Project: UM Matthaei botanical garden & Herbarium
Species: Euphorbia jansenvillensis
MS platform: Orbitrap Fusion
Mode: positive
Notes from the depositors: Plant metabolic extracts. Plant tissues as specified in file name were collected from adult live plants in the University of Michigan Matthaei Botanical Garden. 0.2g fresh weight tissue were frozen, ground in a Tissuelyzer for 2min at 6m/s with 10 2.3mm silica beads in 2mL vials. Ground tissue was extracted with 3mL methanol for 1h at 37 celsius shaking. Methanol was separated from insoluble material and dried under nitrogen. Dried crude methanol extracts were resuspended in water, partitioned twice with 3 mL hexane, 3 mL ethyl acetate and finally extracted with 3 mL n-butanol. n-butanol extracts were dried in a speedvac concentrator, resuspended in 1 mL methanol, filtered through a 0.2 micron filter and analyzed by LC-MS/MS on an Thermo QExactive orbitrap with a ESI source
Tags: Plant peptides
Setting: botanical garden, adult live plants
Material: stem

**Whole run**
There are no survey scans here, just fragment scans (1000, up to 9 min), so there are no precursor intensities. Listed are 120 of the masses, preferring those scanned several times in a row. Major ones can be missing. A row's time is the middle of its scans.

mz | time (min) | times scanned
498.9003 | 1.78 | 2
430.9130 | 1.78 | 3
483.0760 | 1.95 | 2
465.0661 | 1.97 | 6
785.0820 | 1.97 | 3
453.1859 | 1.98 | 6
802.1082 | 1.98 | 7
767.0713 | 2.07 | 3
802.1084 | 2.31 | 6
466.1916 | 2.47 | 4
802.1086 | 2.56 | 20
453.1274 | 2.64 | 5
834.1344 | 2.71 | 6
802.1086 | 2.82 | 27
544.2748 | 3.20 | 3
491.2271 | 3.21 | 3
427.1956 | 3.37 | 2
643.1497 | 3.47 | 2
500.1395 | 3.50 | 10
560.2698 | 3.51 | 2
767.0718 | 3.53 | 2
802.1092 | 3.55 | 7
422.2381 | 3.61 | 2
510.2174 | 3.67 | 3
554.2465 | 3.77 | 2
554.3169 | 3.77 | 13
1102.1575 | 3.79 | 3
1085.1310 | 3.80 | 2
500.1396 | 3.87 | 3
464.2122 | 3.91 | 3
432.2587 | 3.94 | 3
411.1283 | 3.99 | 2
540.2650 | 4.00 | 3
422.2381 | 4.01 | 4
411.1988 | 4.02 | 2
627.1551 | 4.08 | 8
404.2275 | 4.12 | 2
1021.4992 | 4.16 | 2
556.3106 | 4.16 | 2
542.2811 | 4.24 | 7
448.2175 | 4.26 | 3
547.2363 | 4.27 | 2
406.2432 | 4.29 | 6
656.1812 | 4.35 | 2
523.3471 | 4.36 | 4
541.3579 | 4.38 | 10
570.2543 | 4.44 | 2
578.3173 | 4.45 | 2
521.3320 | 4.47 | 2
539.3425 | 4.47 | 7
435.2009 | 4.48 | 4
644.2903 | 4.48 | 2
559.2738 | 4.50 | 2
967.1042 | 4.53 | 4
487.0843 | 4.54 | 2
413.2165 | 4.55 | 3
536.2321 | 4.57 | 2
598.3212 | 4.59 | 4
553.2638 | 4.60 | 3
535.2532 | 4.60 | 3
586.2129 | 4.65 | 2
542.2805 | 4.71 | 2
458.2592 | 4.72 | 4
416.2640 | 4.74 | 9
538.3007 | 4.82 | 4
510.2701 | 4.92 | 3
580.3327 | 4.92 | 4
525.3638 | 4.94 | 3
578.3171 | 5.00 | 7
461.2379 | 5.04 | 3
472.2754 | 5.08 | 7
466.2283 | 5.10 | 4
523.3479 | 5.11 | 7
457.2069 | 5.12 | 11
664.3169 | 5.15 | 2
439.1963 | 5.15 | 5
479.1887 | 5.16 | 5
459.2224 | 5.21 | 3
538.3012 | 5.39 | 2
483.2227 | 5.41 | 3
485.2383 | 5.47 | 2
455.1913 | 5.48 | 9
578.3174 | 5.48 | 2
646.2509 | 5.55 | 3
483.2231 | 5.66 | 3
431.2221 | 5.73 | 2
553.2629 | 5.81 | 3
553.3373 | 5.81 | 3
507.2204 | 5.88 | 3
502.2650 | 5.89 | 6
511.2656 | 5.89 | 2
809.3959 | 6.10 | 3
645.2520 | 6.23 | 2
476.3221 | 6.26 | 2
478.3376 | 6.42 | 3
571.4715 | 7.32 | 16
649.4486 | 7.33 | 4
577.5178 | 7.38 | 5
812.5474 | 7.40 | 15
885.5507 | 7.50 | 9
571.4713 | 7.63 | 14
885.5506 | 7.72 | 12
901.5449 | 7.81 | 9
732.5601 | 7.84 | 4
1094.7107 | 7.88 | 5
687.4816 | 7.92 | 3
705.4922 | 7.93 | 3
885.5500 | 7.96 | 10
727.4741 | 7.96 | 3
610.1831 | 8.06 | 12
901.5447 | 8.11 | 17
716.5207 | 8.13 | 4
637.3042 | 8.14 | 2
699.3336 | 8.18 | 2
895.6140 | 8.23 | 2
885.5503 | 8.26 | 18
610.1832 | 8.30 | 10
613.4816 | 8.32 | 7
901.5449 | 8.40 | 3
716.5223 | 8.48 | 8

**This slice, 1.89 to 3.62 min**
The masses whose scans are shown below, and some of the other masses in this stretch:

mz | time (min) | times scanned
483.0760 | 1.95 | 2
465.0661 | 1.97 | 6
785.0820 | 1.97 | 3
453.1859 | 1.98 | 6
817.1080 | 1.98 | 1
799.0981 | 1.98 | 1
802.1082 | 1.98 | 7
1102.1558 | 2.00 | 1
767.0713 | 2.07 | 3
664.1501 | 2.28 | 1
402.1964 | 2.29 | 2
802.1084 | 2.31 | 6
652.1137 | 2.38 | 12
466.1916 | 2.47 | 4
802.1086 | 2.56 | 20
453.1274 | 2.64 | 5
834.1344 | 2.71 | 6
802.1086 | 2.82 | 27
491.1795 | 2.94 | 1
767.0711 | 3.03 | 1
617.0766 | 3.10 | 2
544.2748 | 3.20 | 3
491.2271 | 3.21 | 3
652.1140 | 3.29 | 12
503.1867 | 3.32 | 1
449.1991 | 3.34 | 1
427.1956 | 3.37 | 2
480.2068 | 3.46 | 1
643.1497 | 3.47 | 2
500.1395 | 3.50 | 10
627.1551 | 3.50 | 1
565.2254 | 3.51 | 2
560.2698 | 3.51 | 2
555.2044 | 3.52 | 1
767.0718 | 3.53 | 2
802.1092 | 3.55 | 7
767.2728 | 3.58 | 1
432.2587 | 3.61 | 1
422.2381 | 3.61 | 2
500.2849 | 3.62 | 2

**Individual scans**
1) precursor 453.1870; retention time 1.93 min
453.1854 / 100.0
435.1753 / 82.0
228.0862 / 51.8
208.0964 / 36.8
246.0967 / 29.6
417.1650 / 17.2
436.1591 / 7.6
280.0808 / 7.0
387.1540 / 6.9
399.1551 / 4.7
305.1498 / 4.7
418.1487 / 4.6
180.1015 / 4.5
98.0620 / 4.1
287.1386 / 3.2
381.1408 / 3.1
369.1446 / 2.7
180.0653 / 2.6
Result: Tentative composition C21H29N2O9+.
Fragment ions:
180.1015 C10H14NO2+
208.0964 C11H14NO3+
228.0862 C10H14NO5+
246.0967 C10H16NO6+
280.0808 C13H14NO6+ (C8H15NO3 lost)
305.1498 C16H21N2O4+ (C5H8O5 lost)
387.1540 C20H23N2O6+
399.1551 C21H23N2O6+ (3 H2O lost)
417.1650 C21H25N2O7+ (2 H2O lost)
418.1487 C21H24NO8+ (H2O + NH3 lost)
435.1753 C21H27N2O8+ (H2O lost)
436.1591 C21H26NO9+ (NH3 lost)
453.1854 C21H29N2O9+ (precursor)

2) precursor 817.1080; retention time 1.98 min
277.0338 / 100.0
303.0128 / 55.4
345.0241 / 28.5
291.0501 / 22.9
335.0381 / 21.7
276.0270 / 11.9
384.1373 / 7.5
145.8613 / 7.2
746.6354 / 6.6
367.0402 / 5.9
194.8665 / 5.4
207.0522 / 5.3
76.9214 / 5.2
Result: C35H29O23+; most likely C35H28O23 as [M+H]+. No structure assigned. Likely class: Tannins.
Fragment ions:
276.0270 C13H8O7+•
277.0338 C13H9O7+
291.0501 C14H11O7+
345.0241 C16H9O9+

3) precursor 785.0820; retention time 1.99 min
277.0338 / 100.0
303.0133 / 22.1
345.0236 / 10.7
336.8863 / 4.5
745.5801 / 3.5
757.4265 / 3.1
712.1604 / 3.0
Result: C34H25O22+; most likely C34H24O22 as [M+H]+. No structure assigned.
Fragment ions:
277.0338 C13H9O7+
345.0236 C16H9O9+
Structure candidates for C34H24O22 [M+H]+, most likely first:
Pedunculagin, O=C1OCC2OC(O)C3OC(=O)c4cc(O)c(O)c(O)c4-c4c(cc(O)c(O)c4O)C(=O)OC3C2OC(=O)c2cc(O)c(O)c(O)c2-c2c1cc(O)c(O)c2O 25%
Casuariin, O=C1OCC(O)C(C2OC(=O)c3cc(O)c(O)c(O)c3-c3c(O)c(O)c(O)c4c3C(=O)OC2C4O)OC(=O)c2cc(O)c(O)c(O)c2-c2c1cc(O)c(O)c2O 14%
something else 61%

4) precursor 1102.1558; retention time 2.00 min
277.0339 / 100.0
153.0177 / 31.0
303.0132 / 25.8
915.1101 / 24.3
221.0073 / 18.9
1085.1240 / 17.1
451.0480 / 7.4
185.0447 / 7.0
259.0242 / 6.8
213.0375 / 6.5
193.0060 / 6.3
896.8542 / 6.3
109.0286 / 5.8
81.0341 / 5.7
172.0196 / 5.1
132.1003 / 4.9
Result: C46H40NO31+; most likely C46H36O31 as [M+NH4]+. No structure assigned. Likely class: Tannins.
Fragment ions:
81.0341 C5H5O+
109.0286 C6H5O2+
153.0177 C7H5O4+
185.0447 C8H9O5+
259.0242 C13H7O6+
277.0339 C13H9O7+
915.1101 C39H31O26+ (C7H9NO5 lost)
Structure candidates for C46H36O31 [M+NH4]+, most likely first:
O=C(OC1OC2COC(=O)c3cc(O)c(O)c(O)c3-c3c(cc(O)c(O)c3O)C(=O)OC3C2OC(=O)C24CC5(O)OC6(OCC(O)C6O)C2OC2(O)C4c4c(cc(O)c(O)c4OC52O)C(=O)OC13)c1cc(O)c(O)c(O)c1 7%
O=C(OC1OC2COC(=O)c3cc(O)c(O)c(O)c3-c3c(cc(O)c(O)c3O)C(=O)OC3C2OC(=O)C24CC5(O)OC6(OCC(O)C6O)C2OC5(O)C2(O)Oc5c(O)c(O)cc(c5C42)C(=O)OC13)c1cc(O)c(O)c(O)c1 4%
something else 89%

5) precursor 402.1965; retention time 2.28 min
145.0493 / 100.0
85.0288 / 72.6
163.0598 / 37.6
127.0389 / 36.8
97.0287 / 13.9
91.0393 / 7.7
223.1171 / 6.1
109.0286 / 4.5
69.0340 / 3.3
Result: Tentatively CCCOC1OC(CO)C(OC2OC(CO)C(O)C(O)C2O)C(O)C1O or a related isomer (C15H28O11, [M+NH4]+).
Fragment ions:
85.0288 C4H5O2+
91.0393 C3H7O3+
97.0287 C5H5O2+
109.0286 C6H5O2+
127.0389 C6H7O3+
145.0493 C6H9O4+
163.0598 C6H11O5+
223.1171 C9H19O6+ (C6H13NO5 lost)
Structure candidates for C15H28O11 [M+NH4]+, most likely first:
CCCOC1OC(CO)C(OC2OC(CO)C(O)C(O)C2O)C(O)C1O 12%
CCCOC1OC(COC2OC(CO)C(O)C(O)C2O)C(O)C(O)C1O 11%
something else 77%

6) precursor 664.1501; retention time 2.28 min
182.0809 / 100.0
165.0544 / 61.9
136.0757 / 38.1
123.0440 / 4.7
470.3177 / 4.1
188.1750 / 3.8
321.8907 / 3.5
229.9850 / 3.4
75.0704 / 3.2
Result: Formula candidates: C29H30NO17+ 0.83. If C29H30NO17+: assigned product ions: 182.0809 C9H12NO3+, 165.0544 C9H9O3+, 123.0440 C7H7O2+. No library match.

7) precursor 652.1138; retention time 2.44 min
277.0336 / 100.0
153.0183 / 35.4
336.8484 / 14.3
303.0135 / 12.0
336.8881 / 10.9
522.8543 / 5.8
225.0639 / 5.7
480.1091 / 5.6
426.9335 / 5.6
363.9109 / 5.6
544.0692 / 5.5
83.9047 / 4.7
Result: C27H26NO18+; most likely C27H22O18 as [M+NH4]+. No structure assigned. Likely class: Tannins.
Fragment ions:
153.0183 C7H5O4+
277.0336 C13H9O7+
Structure candidates for C27H22O18 [M+NH4]+, most likely first:
Strictinin, O=C(OC1OC2COC(=O)c3cc(O)c(O)c(O)c3-c3c(cc(O)c(O)c3O)C(=O)OC2C(O)C1O)c1cc(O)c(O)c(O)c1 10%
sanguiin h4, O=C(OC1OC(CO)C(O)C2OC(=O)c3cc(O)c(O)c(O)c3-c3c(cc(O)c(O)c3O)C(=O)OC12)c1cc(O)c(O)c(O)c1 5%
O=C(OC1C(O)OC2COC(=O)c3cc(O)c(O)c(O)c3-c3c(cc(O)c(O)c3O)C(=O)OC2C1O)c1cc(O)c(O)c(O)c1 4%
Hippomannin A, O=CC(OC(=O)c1cc(O)c(O)c(O)c1)C(O)C1OC(=O)c2cc(O)c(O)c(O)c2-c2c(cc(O)c(O)c2O)C(=O)OCC1O 4%
something else 77%

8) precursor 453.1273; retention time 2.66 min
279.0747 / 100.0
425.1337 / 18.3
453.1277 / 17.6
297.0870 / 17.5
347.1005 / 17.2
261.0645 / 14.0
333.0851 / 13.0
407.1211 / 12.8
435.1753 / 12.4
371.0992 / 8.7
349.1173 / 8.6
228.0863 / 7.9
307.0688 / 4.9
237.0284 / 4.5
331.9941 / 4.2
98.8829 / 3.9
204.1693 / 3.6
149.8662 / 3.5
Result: Neutral losses: CO to 425.1337, CH2O2 to 407.1211. No confident formula. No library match.

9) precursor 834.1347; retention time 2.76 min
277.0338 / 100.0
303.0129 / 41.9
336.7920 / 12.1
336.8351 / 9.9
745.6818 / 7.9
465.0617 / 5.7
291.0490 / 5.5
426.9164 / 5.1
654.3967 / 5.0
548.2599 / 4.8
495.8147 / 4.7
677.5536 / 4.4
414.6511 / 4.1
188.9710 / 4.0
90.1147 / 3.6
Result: Tentative composition C35H32NO23+. This scan alone may not settle the call.
Fragment ions:
277.0338 C13H9O7+
291.0490 C14H11O7+

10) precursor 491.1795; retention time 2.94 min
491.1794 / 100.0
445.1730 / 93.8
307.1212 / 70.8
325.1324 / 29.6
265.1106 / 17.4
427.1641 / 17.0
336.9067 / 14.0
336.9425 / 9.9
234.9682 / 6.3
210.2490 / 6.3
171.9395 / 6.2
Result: Neutral losses: CH2O2 to 445.1730, CH2O2 + H2O to 427.1641. Formula candidates: C25H28N2NaO7+ 0.10. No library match.

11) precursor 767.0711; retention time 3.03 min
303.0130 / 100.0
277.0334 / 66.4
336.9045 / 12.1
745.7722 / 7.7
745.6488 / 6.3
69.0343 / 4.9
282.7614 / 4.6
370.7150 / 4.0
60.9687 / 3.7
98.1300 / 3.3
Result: Ion formula C34H23O21+; adduct and structure open. Likely class: Tannins. This scan alone may not settle the call.
Fragment ions:
69.0343 C4H5O+
277.0334 C13H9O7+
Structure candidates for C34H24O22 [M+H-H2O]+, most likely first:
Pedunculagin, O=C1OCC2OC(O)C3OC(=O)c4cc(O)c(O)c(O)c4-c4c(cc(O)c(O)c4O)C(=O)OC3C2OC(=O)c2cc(O)c(O)c(O)c2-c2c1cc(O)c(O)c2O 25%
something else 75%

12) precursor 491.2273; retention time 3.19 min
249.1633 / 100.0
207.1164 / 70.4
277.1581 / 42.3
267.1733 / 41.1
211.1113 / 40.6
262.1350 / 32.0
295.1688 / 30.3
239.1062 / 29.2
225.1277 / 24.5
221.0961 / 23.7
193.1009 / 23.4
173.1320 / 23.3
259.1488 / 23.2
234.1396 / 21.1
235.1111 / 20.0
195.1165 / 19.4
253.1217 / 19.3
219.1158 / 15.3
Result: C26H35O9+; most likely C26H34O9 as [M+H]+. No structure assigned.
Fragment ions:
173.1320 C13H17+
193.1009 C15H13+
195.1165 C15H15+
207.1164 C16H15+
211.1113 C15H15O+
221.0961 C16H13O+
225.1277 C16H17O+
234.1396 C18H18+•
235.1111 C17H15O+
239.1062 C16H15O2+
249.1633 C19H21+
253.1217 C17H17O2+
259.1488 C20H19+
262.1350 C19H18O+•
267.1733 C19H23O+
277.1581 C20H21O+
295.1688 C20H23O2+ (C6H12O7 lost)

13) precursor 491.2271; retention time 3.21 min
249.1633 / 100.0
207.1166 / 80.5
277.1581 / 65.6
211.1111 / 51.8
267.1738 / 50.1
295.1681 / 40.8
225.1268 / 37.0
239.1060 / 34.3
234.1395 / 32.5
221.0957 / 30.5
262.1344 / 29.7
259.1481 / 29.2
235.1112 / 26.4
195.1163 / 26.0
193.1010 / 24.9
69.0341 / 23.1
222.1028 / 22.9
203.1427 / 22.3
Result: C26H35O9+; most likely C26H34O9 as [M+H]+. No structure assigned.
Fragment ions:
69.0341 C4H5O+
193.1010 C15H13+
195.1163 C15H15+
203.1427 C14H19O+
207.1166 C16H15+
211.1111 C15H15O+
221.0957 C16H13O+
225.1268 C16H17O+
234.1395 C18H18+•
235.1112 C17H15O+
239.1060 C16H15O2+
249.1633 C19H21+
259.1481 C20H19+
262.1344 C19H18O+•
267.1738 C19H23O+
277.1581 C20H21O+
295.1681 C20H23O2+ (C6H12O7 lost)

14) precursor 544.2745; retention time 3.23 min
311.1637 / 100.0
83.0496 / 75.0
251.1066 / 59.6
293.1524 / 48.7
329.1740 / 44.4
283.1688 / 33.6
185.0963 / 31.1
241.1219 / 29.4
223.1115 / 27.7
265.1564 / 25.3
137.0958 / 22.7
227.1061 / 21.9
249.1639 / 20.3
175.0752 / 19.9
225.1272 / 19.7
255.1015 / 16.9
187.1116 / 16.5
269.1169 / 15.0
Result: C26H42NO11+; most likely C26H38O11 as [M+NH4]+. No structure assigned.
Fragment ions:
83.0496 C5H7O+
137.0958 C9H13O+
175.0752 C11H11O2+
185.0963 C13H13O+
187.1116 C13H15O+
223.1115 C16H15O+
225.1272 C16H17O+
227.1061 C15H15O2+
241.1219 C16H17O2+
249.1639 C19H21+
251.1066 C17H15O2+
255.1015 C16H15O3+
269.1169 C17H17O3+
283.1688 C19H23O2+

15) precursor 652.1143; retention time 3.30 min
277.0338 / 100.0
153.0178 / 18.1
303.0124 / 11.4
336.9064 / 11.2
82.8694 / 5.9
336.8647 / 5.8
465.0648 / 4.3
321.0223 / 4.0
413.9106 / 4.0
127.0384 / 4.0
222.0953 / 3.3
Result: C27H22O18, [M+NH4]+: Corilagin or an isomer (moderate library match). C12COC(=O)c3cc(O)c(O)c(O)c3-c3c(cc(O)c(O)c3O)C(=O)OC(C1O)C(O)C(OC(=O)c1cc(O)c(O)c(O)c1)O2. Compound class: Phenylpropanoids and polyketides > Tannins.
Fragment ions:
127.0384 C6H7O3+
277.0338 C13H9O7+
465.0648 C20H17O13+ (C7H9NO5 lost)

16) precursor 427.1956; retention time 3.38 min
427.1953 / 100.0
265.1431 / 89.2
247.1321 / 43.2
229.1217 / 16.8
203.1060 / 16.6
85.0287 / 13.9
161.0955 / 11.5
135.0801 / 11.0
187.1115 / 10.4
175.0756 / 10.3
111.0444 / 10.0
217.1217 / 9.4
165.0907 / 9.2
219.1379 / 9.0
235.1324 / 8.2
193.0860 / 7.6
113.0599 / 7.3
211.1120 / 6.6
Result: C21H31O9+; most likely C21H30O9 as [M+H]+. No structure assigned.
Fragment ions:
85.0287 C4H5O2+
111.0444 C6H7O2+
113.0599 C6H9O2+
135.0801 C9H11O+
161.0955 C11H13O+
165.0907 C10H13O2+
175.0756 C11H11O2+
187.1115 C13H15O+
193.0860 C11H13O3+
203.1060 C13H15O2+
211.1120 C15H15O+
217.1217 C14H17O2+
219.1379 C14H19O2+
229.1217 C15H17O2+ (C6H14O7 lost)
235.1324 C14H19O3+ (C7H12O6 lost)
247.1321 C15H19O3+ (C6H12O6 lost)
265.1431 C15H21O4+ (C6H10O5 lost)
427.1953 C21H31O9+ (precursor)

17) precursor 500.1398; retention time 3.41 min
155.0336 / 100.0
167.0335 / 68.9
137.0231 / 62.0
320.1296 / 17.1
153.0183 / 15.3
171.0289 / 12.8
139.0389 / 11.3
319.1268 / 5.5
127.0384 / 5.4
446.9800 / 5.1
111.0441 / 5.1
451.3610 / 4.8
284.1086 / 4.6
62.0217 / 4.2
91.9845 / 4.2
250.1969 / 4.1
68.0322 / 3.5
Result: C21H26NO13+; most likely C21H22O13 as [M+NH4]+. No structure assigned.
Fragment ions:
111.0441 C6H7O2+
127.0384 C6H7O3+
137.0231 C7H5O3+
139.0389 C7H7O3+
153.0183 C7H5O4+
155.0336 C7H7O4+
167.0335 C8H7O4+
171.0289 C7H7O5+
Structure candidates for C21H22O13 [M+NH4]+, most likely first:
O=C(O)Cc1c(O)cc(OC2OC(CO)C(O)C(O)C2O)cc1OC(=O)c1ccc(O)c(O)c1 15%
O=C(O)Cc1c(O)cc(O)cc1OC1OC(COC(=O)c2ccc(O)c(O)c2)C(O)C(O)C1O (in silico) 4%
something else 81%

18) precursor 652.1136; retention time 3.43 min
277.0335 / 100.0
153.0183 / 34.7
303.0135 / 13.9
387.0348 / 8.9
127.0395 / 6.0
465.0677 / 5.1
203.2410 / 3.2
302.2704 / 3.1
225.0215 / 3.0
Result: C27H26NO18+; most likely C27H22O18 as [M+NH4]+. No structure assigned. Likely class: Tannins.
Fragment ions:
127.0395 C6H7O3+
153.0183 C7H5O4+
277.0335 C13H9O7+
387.0348 C18H11O10+
465.0677 C20H17O13+ (C7H9NO5 lost)
Structure candidates for C27H22O18 [M+NH4]+, most likely first:
Strictinin, O=C(OC1OC2COC(=O)c3cc(O)c(O)c(O)c3-c3c(cc(O)c(O)c3O)C(=O)OC2C(O)C1O)c1cc(O)c(O)c(O)c1 10%
sanguiin h4, O=C(OC1OC(CO)C(O)C2OC(=O)c3cc(O)c(O)c(O)c3-c3c(cc(O)c(O)c3O)C(=O)OC12)c1cc(O)c(O)c(O)c1 5%
O=C(OC1C(O)OC2COC(=O)c3cc(O)c(O)c(O)c3-c3c(cc(O)c(O)c3O)C(=O)OC2C1O)c1cc(O)c(O)c(O)c1 4%
Hippomannin A, O=CC(OC(=O)c1cc(O)c(O)c(O)c1)C(O)C1OC(=O)c2cc(O)c(O)c(O)c2-c2c(cc(O)c(O)c2O)C(=O)OCC1O 4%
something else 77%

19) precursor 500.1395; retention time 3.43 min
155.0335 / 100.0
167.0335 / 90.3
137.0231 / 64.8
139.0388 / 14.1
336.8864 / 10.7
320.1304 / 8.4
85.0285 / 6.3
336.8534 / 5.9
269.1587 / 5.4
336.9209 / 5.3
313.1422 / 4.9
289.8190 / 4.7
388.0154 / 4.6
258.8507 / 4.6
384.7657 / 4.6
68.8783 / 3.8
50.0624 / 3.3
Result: C21H26NO13+; most likely C21H22O13 as [M+NH4]+. No structure assigned.
Fragment ions:
85.0285 C4H5O2+
137.0231 C7H5O3+
139.0388 C7H7O3+
155.0335 C7H7O4+
167.0335 C8H7O4+
313.1422 C19H21O4+ (C2H5NO9 lost)
388.0154 C13H10NO13+ (C8H16 lost)
Structure candidates for C21H22O13 [M+NH4]+, most likely first:
O=C(O)Cc1c(O)cc(OC2OC(CO)C(O)C(O)C2O)cc1OC(=O)c1ccc(O)c(O)c1 15%
O=C(O)Cc1c(O)cc(O)cc1OC1OC(COC(=O)c2ccc(O)c(O)c2)C(O)C(O)C1O (in silico) 4%
something else 81%

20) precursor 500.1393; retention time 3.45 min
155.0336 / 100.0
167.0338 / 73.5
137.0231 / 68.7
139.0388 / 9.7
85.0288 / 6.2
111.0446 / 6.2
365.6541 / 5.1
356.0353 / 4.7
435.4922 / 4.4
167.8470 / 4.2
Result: C21H26NO13+; most likely C21H22O13 as [M+NH4]+. No structure assigned.
Fragment ions:
85.0288 C4H5O2+
111.0446 C6H7O2+
137.0231 C7H5O3+
139.0388 C7H7O3+
155.0336 C7H7O4+
167.0338 C8H7O4+
Structure candidates for C21H22O13 [M+NH4]+, most likely first:
O=C(O)Cc1c(O)cc(OC2OC(CO)C(O)C(O)C2O)cc1OC(=O)c1ccc(O)c(O)c1 15%
O=C(O)Cc1c(O)cc(O)cc1OC1OC(COC(=O)c2ccc(O)c(O)c2)C(O)C(O)C1O (in silico) 4%
something else 81%

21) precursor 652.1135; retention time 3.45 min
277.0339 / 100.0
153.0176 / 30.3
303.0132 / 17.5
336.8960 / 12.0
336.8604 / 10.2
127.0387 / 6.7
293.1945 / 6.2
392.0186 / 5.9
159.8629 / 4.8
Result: C27H26NO18+; most likely C27H22O18 as [M+NH4]+. No structure assigned. Likely class: Tannins.
Fragment ions:
127.0387 C6H7O3+
153.0176 C7H5O4+
277.0339 C13H9O7+
Structure candidates for C27H22O18 [M+NH4]+, most likely first:
Strictinin, O=C(OC1OC2COC(=O)c3cc(O)c(O)c(O)c3-c3c(cc(O)c(O)c3O)C(=O)OC2C(O)C1O)c1cc(O)c(O)c(O)c1 10%
sanguiin h4, O=C(OC1OC(CO)C(O)C2OC(=O)c3cc(O)c(O)c(O)c3-c3c(cc(O)c(O)c3O)C(=O)OC12)c1cc(O)c(O)c(O)c1 5%
O=C(OC1C(O)OC2COC(=O)c3cc(O)c(O)c(O)c3-c3c(cc(O)c(O)c3O)C(=O)OC2C1O)c1cc(O)c(O)c(O)c1 4%
Hippomannin A, O=CC(OC(=O)c1cc(O)c(O)c(O)c1)C(O)C1OC(=O)c2cc(O)c(O)c(O)c2-c2c(cc(O)c(O)c2O)C(=O)OCC1O 4%
something else 77%

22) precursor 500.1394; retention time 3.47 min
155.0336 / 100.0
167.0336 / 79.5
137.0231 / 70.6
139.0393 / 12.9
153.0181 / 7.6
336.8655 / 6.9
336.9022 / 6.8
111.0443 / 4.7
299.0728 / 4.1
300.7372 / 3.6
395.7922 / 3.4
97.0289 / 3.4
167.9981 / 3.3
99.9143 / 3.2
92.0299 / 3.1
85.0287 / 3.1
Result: C21H26NO13+; most likely C21H22O13 as [M+NH4]+. No structure assigned.
Fragment ions:
111.0443 C6H7O2+
137.0231 C7H5O3+
139.0393 C7H7O3+
153.0181 C7H5O4+
155.0336 C7H7O4+
167.0336 C8H7O4+
Structure candidates for C21H22O13 [M+NH4]+, most likely first:
O=C(O)Cc1c(O)cc(OC2OC(CO)C(O)C(O)C2O)cc1OC(=O)c1ccc(O)c(O)c1 15%
O=C(O)Cc1c(O)cc(O)cc1OC1OC(COC(=O)c2ccc(O)c(O)c2)C(O)C(O)C1O (in silico) 4%
something else 81%

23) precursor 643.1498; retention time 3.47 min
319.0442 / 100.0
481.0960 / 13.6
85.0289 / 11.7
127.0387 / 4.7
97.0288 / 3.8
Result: Myricetin 3,3'-digalactoside, O=c1c(OC2OC(CO)C(O)C(O)C2O)c(-c2cc(O)c(O)c(OC3OC(CO)C(O)C(O)C3O)c2)oc2cc(O)cc(O)c12 or a close isomer (C27H30O18, [M+H]+).
Fragment ions:
85.0289 C4H5O2+
127.0387 C6H7O3+
319.0442 C15H11O8+
481.0960 C21H21O13+ (C6H10O5 lost)

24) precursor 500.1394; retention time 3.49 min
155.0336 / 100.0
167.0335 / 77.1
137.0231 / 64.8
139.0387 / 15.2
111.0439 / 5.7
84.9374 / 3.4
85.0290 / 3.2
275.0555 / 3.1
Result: C21H26NO13+; most likely C21H22O13 as [M+NH4]+. No structure assigned.
Fragment ions:
111.0439 C6H7O2+
137.0231 C7H5O3+
139.0387 C7H7O3+
155.0336 C7H7O4+
167.0335 C8H7O4+
Structure candidates for C21H22O13 [M+NH4]+, most likely first:
O=C(O)Cc1c(O)cc(OC2OC(CO)C(O)C(O)C2O)cc1OC(=O)c1ccc(O)c(O)c1 15%
O=C(O)Cc1c(O)cc(O)cc1OC1OC(COC(=O)c2ccc(O)c(O)c2)C(O)C(O)C1O (in silico) 4%
something else 81%

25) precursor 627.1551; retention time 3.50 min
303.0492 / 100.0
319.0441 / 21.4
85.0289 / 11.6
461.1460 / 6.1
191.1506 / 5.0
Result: C27H31O17+; most likely C27H30O17 as [M+H]+. No structure assigned. Likely class: Flavonoids.
Fragment ions:
85.0289 C4H5O2+
303.0492 C15H11O7+
319.0441 C15H11O8+
Structure candidates for C27H30O17 [M+H]+, most likely first:
q-Gal-glu, O=c1c(OC2OC(CO)C(O)C(O)C2O)c(-c2ccc(O)c(O)c2)oc2cc(OC3OC(CO)C(O)C(O)C3O)cc(O)c12 14%
Quercetin-3,4'-O-di-beta-glucoside, O=c1c(OC2OC(CO)C(O)C(O)C2O)c(-c2ccc(OC3OC(CO)C(O)C(O)C3O)c(O)c2)oc2cc(O)cc(O)c12 5%
Quercetin 3-O-sophoroside, O=c1c(OC2OC(CO)C(O)C(O)C2OC2OC(CO)C(O)C(O)C2O)c(-c2ccc(O)c(O)c2)oc2cc(O)cc(O)c12 4%
Linocinamarin, O=c1c(OC2OC(CO)C(O)C(O)C2O)c(-c2ccc(O)cc2)oc2c(OC3OC(CO)C(O)C(O)C3O)c(O)cc(O)c12 3%
something else 74%

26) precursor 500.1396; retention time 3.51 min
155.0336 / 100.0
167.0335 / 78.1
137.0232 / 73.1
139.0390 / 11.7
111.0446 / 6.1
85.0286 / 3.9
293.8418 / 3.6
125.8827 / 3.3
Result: C21H26NO13+; most likely C21H22O13 as [M+NH4]+. No structure assigned.
Fragment ions:
111.0446 C6H7O2+
137.0232 C7H5O3+
139.0390 C7H7O3+
155.0336 C7H7O4+
167.0335 C8H7O4+
Structure candidates for C21H22O13 [M+NH4]+, most likely first:
O=C(O)Cc1c(O)cc(OC2OC(CO)C(O)C(O)C2O)cc1OC(=O)c1ccc(O)c(O)c1 15%
O=C(O)Cc1c(O)cc(O)cc1OC1OC(COC(=O)c2ccc(O)c(O)c2)C(O)C(O)C1O (in silico) 4%
something else 81%

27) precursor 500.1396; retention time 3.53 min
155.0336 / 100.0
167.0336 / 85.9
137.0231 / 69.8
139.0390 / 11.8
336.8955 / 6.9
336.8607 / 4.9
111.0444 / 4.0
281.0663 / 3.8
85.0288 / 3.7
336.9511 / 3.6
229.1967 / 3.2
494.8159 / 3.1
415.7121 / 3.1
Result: C21H26NO13+; most likely C21H22O13 as [M+NH4]+. No structure assigned.
Fragment ions:
111.0444 C6H7O2+
137.0231 C7H5O3+
139.0390 C7H7O3+
155.0336 C7H7O4+
167.0336 C8H7O4+
Structure candidates for C21H22O13 [M+NH4]+, most likely first:
O=C(O)Cc1c(O)cc(OC2OC(CO)C(O)C(O)C2O)cc1OC(=O)c1ccc(O)c(O)c1 15%
O=C(O)Cc1c(O)cc(O)cc1OC1OC(COC(=O)c2ccc(O)c(O)c2)C(O)C(O)C1O (in silico) 4%
something else 81%

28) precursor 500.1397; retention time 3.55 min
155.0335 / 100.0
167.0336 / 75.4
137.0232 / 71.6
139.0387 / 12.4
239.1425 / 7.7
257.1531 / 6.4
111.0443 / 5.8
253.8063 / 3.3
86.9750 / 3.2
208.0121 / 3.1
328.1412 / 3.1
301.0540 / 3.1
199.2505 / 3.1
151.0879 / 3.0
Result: C21H26NO13+; most likely C21H22O13 as [M+NH4]+. No structure assigned.
Fragment ions:
111.0443 C6H7O2+
137.0232 C7H5O3+
139.0387 C7H7O3+
155.0335 C7H7O4+
167.0336 C8H7O4+
239.1425 C17H19O+
257.1531 C17H21O2+
Structure candidates for C21H22O13 [M+NH4]+, most likely first:
O=C(O)Cc1c(O)cc(OC2OC(CO)C(O)C(O)C2O)cc1OC(=O)c1ccc(O)c(O)c1 15%
O=C(O)Cc1c(O)cc(O)cc1OC1OC(COC(=O)c2ccc(O)c(O)c2)C(O)C(O)C1O (in silico) 4%
something else 81%

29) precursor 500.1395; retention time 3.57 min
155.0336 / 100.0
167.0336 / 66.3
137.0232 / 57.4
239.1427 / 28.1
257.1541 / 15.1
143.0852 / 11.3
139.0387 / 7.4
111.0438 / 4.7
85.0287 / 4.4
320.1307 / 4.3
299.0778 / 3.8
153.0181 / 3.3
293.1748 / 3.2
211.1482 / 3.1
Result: C21H26NO13+; most likely C21H22O13 as [M+NH4]+. No structure assigned.
Fragment ions:
85.0287 C4H5O2+
111.0438 C6H7O2+
137.0232 C7H5O3+
139.0387 C7H7O3+
143.0852 C11H11+
155.0336 C7H7O4+
167.0336 C8H7O4+
239.1427 C17H19O+
257.1541 C17H21O2+
Structure candidates for C21H22O13 [M+NH4]+, most likely first:
O=C(O)Cc1c(O)cc(OC2OC(CO)C(O)C(O)C2O)cc1OC(=O)c1ccc(O)c(O)c1 15%
O=C(O)Cc1c(O)cc(O)cc1OC1OC(COC(=O)c2ccc(O)c(O)c2)C(O)C(O)C1O (in silico) 4%
something else 81%

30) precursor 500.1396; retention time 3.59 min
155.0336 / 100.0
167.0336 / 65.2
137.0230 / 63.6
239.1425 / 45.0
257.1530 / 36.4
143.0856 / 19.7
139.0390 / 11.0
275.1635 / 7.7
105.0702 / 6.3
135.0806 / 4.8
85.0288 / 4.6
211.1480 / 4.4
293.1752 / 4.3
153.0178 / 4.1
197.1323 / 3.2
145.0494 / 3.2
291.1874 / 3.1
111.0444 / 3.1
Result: C21H26NO13+; most likely C21H22O13 as [M+NH4]+. No structure assigned.
Fragment ions:
85.0288 C4H5O2+
105.0702 C8H9+
135.0806 C9H11O+
137.0230 C7H5O3+
139.0390 C7H7O3+
143.0856 C11H11+
153.0178 C7H5O4+
155.0336 C7H7O4+
167.0336 C8H7O4+
211.1480 C16H19+
239.1425 C17H19O+
257.1530 C17H21O2+
275.1635 C17H23O3+
Structure candidates for C21H22O13 [M+NH4]+, most likely first:
O=C(O)Cc1c(O)cc(OC2OC(CO)C(O)C(O)C2O)cc1OC(=O)c1ccc(O)c(O)c1 14%
O=C(O)Cc1c(O)cc(O)cc1OC1OC(COC(=O)c2ccc(O)c(O)c2)C(O)C(O)C1O (in silico) 4%
something else 82%

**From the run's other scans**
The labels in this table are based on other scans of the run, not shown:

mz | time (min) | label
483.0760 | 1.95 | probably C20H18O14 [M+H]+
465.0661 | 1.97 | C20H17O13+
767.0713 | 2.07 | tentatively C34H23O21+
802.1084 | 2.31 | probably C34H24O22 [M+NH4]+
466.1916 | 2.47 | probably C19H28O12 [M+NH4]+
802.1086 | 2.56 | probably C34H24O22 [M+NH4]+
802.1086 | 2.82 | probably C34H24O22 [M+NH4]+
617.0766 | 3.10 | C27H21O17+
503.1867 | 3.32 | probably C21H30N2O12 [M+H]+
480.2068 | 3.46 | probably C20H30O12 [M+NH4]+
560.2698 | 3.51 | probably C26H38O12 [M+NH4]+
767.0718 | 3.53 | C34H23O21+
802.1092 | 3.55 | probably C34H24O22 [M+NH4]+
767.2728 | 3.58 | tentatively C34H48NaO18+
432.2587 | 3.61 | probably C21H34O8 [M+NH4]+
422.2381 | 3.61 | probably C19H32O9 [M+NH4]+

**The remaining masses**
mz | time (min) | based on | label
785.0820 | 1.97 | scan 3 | probably C34H24O22 [M+H]+
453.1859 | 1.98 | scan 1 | tentatively C21H29N2O9+
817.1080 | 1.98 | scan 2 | probably C35H28O23 [M+H]+
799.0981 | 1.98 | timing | probably [M+H-H2O]+ of the molecule that gives 817.1080 (C35H28O23)
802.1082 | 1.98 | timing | probably [M+NH4]+ of the molecule that gives 785.0820 (C34H24O22)
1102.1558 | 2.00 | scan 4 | probably C46H36O31 [M+NH4]+
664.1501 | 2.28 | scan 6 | unassigned
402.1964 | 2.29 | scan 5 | tentatively CCCOC1OC(CO)C(OC2OC(CO)C(O)C(O)C2O)C(O)C1O or an isomer, C15H28O11 [M+NH4]+
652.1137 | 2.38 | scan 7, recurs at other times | probably C27H22O18 [M+NH4]+ (perhaps background, or a peak's tail)
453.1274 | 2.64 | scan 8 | unassigned
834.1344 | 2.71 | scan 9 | tentatively C35H32NO23+
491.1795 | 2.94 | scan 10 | unassigned
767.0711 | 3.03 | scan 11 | probably C34H23O21+
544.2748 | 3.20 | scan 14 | probably C26H38O11 [M+NH4]+
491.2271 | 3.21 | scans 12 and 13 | probably C26H34O9 [M+H]+
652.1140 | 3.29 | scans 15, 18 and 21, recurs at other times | tentatively Corilagin or an isomer, C27H22O18 [M+NH4]+ (perhaps background, or a peak's tail)
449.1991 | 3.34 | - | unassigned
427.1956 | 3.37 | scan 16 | probably C21H30O9 [M+H]+
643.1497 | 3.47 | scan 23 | Myricetin 3,3'-digalactoside or an isomer, C27H30O18 [M+H]+
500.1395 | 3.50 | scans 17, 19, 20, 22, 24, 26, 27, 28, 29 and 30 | probably C21H22O13 [M+NH4]+
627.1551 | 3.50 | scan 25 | probably C27H30O17 [M+H]+
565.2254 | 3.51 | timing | probably [M+Na]+ of the molecule that gives 560.2698 (C26H38O12)
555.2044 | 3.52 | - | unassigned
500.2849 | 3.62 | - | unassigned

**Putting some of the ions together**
- At 1.97 min, 2 masses probably come from one molecule, C34H24O22: 785.0820 [M+H]+ and 802.1082 [M+NH4]+.
- At 1.98 min, 2 masses probably come from one molecule, C35H28O23: 817.1080 [M+H]+ and 799.0981 [M+H-H2O]+.
- At 3.51 min, 2 masses probably come from one molecule, C26H38O12: 560.2698 [M+NH4]+ and 565.2254 [M+Na]+.